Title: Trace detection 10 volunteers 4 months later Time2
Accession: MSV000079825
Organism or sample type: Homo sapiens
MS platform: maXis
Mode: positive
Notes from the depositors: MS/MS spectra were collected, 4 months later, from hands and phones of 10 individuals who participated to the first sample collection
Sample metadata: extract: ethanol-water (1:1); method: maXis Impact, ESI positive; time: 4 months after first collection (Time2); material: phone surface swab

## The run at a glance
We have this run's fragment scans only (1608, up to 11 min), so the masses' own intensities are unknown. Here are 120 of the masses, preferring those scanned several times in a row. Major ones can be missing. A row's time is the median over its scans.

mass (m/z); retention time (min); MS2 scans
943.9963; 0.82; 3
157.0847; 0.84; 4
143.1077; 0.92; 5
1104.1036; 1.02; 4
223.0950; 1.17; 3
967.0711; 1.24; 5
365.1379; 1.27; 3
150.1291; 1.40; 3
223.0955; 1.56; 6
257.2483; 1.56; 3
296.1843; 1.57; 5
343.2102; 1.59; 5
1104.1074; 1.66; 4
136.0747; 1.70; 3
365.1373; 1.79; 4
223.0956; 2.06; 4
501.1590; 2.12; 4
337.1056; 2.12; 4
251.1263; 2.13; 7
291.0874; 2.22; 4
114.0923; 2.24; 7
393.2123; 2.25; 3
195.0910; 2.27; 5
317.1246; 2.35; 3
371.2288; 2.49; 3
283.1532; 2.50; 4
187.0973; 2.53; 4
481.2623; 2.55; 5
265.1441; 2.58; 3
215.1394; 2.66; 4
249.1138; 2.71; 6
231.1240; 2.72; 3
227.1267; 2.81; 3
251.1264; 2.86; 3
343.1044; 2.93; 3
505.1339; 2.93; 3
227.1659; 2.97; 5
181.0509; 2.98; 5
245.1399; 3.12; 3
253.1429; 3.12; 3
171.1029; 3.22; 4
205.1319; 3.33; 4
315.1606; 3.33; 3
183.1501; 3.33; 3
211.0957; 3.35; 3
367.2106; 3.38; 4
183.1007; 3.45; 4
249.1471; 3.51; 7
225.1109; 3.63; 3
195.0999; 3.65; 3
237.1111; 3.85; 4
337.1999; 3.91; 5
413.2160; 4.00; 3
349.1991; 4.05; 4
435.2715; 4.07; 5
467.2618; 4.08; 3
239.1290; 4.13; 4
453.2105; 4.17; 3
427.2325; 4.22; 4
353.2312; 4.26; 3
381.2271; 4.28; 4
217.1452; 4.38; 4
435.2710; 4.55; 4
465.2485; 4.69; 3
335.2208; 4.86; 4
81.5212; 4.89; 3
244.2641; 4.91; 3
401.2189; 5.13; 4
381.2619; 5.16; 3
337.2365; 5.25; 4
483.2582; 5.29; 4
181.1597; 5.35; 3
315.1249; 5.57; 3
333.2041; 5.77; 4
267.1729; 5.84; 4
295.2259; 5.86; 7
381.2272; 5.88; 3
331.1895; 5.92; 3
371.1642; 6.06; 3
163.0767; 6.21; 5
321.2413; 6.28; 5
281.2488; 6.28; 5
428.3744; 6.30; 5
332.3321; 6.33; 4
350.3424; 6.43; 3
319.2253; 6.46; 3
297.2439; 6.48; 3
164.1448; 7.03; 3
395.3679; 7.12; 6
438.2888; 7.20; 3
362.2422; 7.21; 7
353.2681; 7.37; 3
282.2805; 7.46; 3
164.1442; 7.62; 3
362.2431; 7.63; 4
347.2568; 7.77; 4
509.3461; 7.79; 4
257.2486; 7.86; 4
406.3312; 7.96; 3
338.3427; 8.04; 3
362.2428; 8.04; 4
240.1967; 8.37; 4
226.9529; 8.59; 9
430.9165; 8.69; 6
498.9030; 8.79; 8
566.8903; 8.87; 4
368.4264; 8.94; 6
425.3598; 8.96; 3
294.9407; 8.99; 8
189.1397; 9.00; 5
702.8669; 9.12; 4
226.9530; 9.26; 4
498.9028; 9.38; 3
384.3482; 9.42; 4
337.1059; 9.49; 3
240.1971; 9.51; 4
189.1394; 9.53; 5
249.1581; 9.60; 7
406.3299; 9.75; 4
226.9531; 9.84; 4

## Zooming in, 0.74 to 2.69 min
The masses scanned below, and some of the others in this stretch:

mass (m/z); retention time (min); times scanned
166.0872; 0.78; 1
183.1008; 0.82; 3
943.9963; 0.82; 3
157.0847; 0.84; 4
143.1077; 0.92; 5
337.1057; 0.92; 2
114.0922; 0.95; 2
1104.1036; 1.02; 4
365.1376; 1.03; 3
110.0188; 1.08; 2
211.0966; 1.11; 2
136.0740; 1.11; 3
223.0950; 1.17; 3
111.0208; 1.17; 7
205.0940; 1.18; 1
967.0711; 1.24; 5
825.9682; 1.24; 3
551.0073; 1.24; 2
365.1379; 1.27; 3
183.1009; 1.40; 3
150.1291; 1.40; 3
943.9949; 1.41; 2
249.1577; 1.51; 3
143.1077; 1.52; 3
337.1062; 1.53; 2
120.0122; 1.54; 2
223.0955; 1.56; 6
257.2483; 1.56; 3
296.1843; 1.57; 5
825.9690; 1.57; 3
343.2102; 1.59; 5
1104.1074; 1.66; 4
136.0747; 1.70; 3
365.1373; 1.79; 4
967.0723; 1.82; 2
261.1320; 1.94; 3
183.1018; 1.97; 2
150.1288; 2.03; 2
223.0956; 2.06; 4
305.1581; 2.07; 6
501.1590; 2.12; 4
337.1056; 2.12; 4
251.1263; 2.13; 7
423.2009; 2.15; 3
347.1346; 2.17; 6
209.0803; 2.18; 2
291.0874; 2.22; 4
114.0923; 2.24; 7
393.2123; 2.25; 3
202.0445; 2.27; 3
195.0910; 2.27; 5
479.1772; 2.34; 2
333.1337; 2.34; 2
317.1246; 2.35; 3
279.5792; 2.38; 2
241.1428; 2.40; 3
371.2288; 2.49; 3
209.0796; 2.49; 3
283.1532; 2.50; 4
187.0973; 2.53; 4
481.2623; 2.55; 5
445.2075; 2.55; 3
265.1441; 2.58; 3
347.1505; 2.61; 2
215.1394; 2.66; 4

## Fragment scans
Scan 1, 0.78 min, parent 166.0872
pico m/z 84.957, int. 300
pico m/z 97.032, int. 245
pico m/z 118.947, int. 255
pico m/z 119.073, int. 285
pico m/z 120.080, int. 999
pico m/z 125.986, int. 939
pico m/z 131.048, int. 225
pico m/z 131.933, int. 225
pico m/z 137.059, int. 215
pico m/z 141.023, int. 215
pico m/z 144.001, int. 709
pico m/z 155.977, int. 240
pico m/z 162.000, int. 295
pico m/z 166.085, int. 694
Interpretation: Likely formula C9H11NO2 ([M+H]+, ion C9H12NO2+). Some main peaks are unassigned, so the spectrum may be mixed.

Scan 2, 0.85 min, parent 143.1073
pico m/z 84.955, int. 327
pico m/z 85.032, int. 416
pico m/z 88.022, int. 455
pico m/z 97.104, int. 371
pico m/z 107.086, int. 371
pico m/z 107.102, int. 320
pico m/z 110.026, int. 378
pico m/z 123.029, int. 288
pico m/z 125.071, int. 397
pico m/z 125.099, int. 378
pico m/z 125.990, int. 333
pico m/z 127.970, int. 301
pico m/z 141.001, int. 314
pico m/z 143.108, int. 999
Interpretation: Ion formula probably C8H15O2+. Some main peaks are unassigned, so the spectrum may be mixed.

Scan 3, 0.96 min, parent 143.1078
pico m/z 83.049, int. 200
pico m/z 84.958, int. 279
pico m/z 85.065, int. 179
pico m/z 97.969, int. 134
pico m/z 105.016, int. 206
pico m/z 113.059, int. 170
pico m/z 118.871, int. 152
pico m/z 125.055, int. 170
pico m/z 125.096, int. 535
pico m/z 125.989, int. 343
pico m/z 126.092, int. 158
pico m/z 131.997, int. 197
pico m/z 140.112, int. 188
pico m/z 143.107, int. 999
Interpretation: Composition C8H15O2+; not identified further.

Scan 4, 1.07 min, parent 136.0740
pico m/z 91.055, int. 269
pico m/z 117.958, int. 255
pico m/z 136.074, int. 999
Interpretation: Ion formula probably C6H11NNaO+. Another ion of the same compound would help confirm this.

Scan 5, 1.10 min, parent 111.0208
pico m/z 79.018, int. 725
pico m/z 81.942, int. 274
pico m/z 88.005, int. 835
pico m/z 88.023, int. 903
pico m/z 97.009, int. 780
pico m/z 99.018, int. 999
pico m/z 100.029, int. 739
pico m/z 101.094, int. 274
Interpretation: Ion formula probably C2H8O3P+. Some main peaks are unassigned, so the spectrum may be mixed.

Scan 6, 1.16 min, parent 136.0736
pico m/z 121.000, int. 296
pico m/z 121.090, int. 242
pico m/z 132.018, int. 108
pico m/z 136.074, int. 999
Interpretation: Ion formula probably C6H11NNaO+. Another ion of the same compound would help confirm this.

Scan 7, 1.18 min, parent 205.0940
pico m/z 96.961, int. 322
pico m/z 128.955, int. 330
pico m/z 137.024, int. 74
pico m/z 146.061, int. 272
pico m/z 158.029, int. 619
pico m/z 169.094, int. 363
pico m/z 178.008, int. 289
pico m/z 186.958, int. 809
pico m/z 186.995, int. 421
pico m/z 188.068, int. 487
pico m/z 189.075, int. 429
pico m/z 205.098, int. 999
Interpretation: Ion formula probably C11H13N2O2+. A better scan would help confirm this. Some main peaks are unassigned, so the spectrum may be mixed.

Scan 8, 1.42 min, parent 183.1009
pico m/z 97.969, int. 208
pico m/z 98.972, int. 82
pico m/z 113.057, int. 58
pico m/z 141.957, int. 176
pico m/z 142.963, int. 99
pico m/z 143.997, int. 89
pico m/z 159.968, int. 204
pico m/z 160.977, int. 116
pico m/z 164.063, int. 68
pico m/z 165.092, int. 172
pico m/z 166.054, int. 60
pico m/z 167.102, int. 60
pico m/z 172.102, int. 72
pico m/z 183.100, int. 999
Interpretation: Ion formula probably C10H15O3+. This spectrum alone may not be enough to confirm it.

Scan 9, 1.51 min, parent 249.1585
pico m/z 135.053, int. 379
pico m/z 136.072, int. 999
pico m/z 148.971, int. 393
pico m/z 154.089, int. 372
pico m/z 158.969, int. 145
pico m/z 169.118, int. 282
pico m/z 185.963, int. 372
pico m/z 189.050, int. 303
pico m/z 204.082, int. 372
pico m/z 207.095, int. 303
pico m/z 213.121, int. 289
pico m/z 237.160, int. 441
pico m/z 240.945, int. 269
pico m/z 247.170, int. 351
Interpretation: Ion formula probably C12H22N2NaO2+. A better scan would help confirm this. Some main peaks are unassigned, so the spectrum may be mixed.

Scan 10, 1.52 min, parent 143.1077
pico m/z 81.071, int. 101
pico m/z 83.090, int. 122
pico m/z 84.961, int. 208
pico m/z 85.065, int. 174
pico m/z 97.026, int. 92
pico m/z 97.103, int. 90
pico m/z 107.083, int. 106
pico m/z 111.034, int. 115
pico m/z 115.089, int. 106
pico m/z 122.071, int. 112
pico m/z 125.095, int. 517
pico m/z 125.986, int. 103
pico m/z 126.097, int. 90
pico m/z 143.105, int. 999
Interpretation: Composition C8H15O2+; not identified further.

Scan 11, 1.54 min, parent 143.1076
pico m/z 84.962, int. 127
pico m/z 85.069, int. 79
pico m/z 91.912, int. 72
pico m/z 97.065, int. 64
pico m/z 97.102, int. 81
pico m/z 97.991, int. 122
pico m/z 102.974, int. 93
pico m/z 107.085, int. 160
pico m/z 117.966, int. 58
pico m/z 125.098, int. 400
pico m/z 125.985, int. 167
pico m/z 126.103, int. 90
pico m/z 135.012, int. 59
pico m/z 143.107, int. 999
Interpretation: Likely formula C8H14O2 ([M+H]+, ion C8H15O2+).

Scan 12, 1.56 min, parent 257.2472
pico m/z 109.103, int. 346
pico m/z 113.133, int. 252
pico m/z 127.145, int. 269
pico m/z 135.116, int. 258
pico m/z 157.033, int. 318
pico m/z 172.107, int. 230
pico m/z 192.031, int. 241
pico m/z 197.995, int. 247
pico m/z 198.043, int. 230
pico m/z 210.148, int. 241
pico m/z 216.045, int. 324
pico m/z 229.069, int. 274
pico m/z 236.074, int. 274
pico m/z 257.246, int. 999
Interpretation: Ion formula probably C16H33O2+. A better scan would help confirm this. Some main peaks are unassigned, so the spectrum may be mixed.

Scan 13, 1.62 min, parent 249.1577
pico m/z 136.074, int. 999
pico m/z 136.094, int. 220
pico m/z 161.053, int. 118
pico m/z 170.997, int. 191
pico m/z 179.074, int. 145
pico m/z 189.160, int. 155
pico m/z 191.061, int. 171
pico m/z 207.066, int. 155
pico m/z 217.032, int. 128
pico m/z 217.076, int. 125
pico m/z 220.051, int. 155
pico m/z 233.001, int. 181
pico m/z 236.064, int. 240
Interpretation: Ion formula probably C12H22N2NaO2+. A better scan would help confirm this. Some main peaks are unassigned, so the spectrum may be mixed.

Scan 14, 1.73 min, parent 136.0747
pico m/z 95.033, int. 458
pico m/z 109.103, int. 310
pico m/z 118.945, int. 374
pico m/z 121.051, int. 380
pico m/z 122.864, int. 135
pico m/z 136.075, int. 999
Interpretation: Ion formula probably C8H10NO+. A better scan would help confirm this.

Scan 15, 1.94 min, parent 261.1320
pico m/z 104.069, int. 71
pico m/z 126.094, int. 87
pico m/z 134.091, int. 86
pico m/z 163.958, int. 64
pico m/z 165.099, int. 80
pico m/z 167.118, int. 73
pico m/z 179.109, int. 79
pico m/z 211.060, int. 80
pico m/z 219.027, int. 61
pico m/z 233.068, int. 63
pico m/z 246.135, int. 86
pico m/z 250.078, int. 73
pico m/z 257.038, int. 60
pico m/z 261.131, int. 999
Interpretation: Ion formula probably C10H22NaO6+. Another ion of the same compound would help confirm this.

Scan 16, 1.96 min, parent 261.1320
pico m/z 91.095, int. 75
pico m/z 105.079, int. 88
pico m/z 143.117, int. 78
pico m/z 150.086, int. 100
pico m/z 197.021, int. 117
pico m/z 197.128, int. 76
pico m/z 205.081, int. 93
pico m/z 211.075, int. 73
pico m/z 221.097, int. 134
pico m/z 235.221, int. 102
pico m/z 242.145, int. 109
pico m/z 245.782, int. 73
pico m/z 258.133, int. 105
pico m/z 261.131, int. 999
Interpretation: Ion formula probably C10H22NaO6+. Another ion of the same compound would help confirm this.

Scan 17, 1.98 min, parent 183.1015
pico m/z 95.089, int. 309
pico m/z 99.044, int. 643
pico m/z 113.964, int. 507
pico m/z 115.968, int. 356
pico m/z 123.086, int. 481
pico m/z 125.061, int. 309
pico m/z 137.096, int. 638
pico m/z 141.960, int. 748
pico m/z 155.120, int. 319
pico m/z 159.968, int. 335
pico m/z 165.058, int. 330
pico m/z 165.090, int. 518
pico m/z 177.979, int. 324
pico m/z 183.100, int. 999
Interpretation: Ion formula probably C10H15O3+. Some main peaks are unassigned, so the spectrum may be mixed.

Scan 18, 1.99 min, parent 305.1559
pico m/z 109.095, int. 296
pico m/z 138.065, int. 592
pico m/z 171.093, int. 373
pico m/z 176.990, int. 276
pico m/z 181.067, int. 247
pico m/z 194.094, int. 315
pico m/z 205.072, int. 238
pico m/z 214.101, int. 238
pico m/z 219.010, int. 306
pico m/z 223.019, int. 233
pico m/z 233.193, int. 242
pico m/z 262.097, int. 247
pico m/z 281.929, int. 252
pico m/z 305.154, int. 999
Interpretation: Ion formula probably C12H26NaO7+. Another ion of the same compound would help confirm this. Some main peaks are unassigned, so the spectrum may be mixed.

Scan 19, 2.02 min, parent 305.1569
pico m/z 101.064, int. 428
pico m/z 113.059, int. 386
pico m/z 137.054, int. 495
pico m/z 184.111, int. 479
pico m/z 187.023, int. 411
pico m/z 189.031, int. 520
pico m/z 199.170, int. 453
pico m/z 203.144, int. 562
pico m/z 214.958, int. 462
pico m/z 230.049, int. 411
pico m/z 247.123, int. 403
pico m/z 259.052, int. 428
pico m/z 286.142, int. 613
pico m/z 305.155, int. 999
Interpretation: Ion formula probably C12H26NaO7+. Another ion of the same compound would help confirm this. Some main peaks are unassigned, so the spectrum may be mixed.

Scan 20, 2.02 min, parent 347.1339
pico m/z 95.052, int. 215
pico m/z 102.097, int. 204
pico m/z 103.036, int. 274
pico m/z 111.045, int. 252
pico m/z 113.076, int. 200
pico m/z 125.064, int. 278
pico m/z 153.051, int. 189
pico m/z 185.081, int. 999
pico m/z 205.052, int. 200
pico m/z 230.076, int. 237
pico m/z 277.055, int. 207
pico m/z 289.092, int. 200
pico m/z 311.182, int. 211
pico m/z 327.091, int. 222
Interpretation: Ion formula probably C15H23O9+. Some main peaks are unassigned, so the spectrum may be mixed.

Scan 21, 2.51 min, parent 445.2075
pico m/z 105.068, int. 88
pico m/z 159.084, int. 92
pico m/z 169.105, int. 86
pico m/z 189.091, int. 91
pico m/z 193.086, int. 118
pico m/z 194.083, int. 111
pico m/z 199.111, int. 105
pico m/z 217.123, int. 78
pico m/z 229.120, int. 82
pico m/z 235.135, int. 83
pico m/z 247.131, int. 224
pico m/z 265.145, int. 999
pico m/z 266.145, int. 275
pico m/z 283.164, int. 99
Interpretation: Likely dihydrophaseic acid 4-O-glucoside, CC(C=CC1(O)C2(C)COC1(C)CC(OC1OC(CO)C(O)C(O)C1O)C2)=CC(=O)O or a close isomer (C21H32O10, [M+H]+). Estimated probability 0.74.
Assigned peaks: 265.145 C15H21O4+; 247.131 C15H19O3+; 235.135 C14H19O3+; 229.120 C15H17O2+; 217.123 C14H17O2+; 199.111 C14H15O+; 193.086 C11H13O3+; 189.091 C12H13O2+

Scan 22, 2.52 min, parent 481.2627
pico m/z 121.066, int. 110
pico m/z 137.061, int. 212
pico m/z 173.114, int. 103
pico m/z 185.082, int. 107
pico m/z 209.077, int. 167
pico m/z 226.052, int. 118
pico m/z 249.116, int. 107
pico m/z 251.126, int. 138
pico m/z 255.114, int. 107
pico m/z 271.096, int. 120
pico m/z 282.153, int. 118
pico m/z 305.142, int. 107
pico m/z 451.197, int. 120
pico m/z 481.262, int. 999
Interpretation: Ion formula probably C20H42NaO11+. Another ion of the same compound would help confirm this.

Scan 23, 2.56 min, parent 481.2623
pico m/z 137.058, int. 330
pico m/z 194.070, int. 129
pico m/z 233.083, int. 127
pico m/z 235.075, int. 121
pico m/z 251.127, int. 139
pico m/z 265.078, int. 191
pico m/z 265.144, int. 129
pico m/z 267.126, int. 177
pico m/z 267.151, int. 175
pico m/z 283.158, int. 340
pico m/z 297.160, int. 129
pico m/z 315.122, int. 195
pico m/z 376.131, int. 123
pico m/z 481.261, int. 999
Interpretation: Ion formula probably C20H42NaO11+. Another ion of the same compound would help confirm this.

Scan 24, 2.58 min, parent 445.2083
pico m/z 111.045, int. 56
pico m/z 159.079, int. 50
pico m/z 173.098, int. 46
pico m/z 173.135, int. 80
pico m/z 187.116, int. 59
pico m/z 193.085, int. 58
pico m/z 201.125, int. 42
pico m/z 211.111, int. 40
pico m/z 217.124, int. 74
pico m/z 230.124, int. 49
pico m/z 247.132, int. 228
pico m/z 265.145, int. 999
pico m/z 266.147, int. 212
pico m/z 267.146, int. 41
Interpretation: Tentatively dihydrophaseic acid 4-O-glucoside, CC(C=CC1(O)C2(C)COC1(C)CC(OC1OC(CO)C(O)C(O)C1O)C2)=CC(=O)O or a related isomer (C21H32O10, [M+H]+). Estimated probability 0.68. Class: Prenol lipids.
Assigned peaks: 267.146 C11H23O7+; 265.145 C15H21O4+; 247.132 C15H19O3+; 217.124 C14H17O2+; 211.111 C15H15O+; 201.125 C14H17O+; 193.085 C11H13O3+; 159.079 C11H11O+; 111.045 C6H7O2+

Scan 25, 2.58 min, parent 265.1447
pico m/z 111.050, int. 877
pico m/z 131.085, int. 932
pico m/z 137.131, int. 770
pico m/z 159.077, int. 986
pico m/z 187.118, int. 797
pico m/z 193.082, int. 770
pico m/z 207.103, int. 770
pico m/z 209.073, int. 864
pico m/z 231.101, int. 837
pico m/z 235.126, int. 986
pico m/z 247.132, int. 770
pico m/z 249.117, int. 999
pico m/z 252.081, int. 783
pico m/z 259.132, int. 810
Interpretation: Ion formula probably C15H21O4+. A better scan would help confirm this.

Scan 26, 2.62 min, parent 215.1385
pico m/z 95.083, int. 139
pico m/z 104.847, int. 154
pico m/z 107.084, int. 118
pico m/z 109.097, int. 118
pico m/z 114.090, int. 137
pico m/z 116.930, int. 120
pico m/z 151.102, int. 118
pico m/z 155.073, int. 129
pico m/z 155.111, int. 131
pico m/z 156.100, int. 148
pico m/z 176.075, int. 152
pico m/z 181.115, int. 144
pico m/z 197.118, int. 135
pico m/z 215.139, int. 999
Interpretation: Ion formula probably C10H19N2O3+. A better scan would help confirm this. Some main peaks are unassigned, so the spectrum may be mixed.

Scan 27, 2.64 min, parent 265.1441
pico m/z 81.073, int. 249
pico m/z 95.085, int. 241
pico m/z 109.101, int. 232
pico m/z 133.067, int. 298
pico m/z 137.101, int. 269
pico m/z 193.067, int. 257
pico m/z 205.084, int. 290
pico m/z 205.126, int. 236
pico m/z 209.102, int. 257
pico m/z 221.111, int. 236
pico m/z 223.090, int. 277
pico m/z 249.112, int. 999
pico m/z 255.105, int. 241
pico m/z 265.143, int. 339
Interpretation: Ion formula probably C15H21O4+. A better scan would help confirm this. Some main peaks are unassigned, so the spectrum may be mixed.

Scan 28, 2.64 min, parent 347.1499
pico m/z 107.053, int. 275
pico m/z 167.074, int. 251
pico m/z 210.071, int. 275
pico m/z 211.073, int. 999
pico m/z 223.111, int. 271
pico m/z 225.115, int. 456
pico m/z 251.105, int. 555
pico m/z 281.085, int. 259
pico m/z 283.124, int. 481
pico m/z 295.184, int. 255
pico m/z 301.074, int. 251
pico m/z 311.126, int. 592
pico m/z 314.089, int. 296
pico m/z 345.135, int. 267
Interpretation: Ion formula probably C19H23O6+. Some main peaks are unassigned, so the spectrum may be mixed.

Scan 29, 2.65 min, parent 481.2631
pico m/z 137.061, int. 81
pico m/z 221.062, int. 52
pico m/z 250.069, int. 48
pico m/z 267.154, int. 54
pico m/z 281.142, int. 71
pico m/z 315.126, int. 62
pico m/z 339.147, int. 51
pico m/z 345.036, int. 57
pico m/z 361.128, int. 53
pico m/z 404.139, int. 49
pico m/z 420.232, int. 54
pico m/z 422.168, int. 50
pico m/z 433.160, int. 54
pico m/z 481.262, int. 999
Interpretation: Ion formula probably C20H42NaO11+. Another ion of the same compound would help confirm this.

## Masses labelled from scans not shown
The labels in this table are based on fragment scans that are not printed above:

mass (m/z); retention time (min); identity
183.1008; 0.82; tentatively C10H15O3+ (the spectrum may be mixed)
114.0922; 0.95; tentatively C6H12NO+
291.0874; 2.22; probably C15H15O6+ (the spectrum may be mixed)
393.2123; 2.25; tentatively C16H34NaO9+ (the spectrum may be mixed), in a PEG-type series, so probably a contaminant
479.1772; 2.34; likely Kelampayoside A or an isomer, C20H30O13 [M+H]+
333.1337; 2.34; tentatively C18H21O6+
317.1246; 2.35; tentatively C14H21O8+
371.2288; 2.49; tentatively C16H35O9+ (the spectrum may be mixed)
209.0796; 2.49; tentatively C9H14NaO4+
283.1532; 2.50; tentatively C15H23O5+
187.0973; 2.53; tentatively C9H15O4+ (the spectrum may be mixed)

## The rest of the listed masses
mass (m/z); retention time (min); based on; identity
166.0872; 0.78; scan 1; probably C9H11NO2 [M+H]+ (the spectrum may be mixed)
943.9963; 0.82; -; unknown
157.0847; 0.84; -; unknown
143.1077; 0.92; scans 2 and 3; tentatively C8H15O2+ (the spectrum may be mixed)
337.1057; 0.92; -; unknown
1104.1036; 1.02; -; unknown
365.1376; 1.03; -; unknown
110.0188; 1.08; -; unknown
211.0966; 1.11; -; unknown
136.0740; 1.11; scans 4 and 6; tentatively C6H11NNaO+
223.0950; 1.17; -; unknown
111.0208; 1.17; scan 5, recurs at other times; tentatively C2H8O3P+ (the spectrum may be mixed) (perhaps background, or a peak's tail)
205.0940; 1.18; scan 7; tentatively C11H13N2O2+ (the spectrum may be mixed)
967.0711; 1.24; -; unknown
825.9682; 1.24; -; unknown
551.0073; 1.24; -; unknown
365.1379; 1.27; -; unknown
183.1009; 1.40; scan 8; tentatively C10H15O3+
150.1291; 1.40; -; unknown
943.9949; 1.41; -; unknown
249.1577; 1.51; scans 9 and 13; tentatively C12H22N2NaO2+ (the spectrum may be mixed)
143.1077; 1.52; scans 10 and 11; probably C8H14O2 [M+H]+
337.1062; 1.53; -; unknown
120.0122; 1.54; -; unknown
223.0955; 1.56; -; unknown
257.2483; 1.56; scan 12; tentatively C16H33O2+ (the spectrum may be mixed)
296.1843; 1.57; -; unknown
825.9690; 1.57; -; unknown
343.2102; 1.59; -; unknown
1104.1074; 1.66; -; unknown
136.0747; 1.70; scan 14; tentatively C8H10NO+
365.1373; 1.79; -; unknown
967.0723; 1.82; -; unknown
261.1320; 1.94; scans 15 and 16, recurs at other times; tentatively C10H22NaO6+ (perhaps background, or a peak's tail)
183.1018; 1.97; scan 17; tentatively C10H15O3+ (the spectrum may be mixed)
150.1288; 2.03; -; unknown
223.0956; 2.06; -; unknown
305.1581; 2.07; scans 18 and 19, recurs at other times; tentatively C12H26NaO7+ (the spectrum may be mixed) (perhaps background, or a peak's tail)
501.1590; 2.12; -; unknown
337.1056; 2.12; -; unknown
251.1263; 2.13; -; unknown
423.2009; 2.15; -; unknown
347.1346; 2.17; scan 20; tentatively C15H23O9+ (the spectrum may be mixed)
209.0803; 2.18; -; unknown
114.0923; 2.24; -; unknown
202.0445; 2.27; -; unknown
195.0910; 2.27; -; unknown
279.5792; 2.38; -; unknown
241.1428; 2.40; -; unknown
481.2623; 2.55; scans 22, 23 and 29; tentatively C20H42NaO11+, in a PEG-type series, so probably a contaminant
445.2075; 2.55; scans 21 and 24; likely dihydrophaseic acid 4-O-glucoside or an isomer, C21H32O10 [M+H]+
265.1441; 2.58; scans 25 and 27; tentatively C15H21O4+
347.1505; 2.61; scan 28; tentatively C19H23O6+ (the spectrum may be mixed)
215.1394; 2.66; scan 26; tentatively C10H19N2O3+ (the spectrum may be mixed)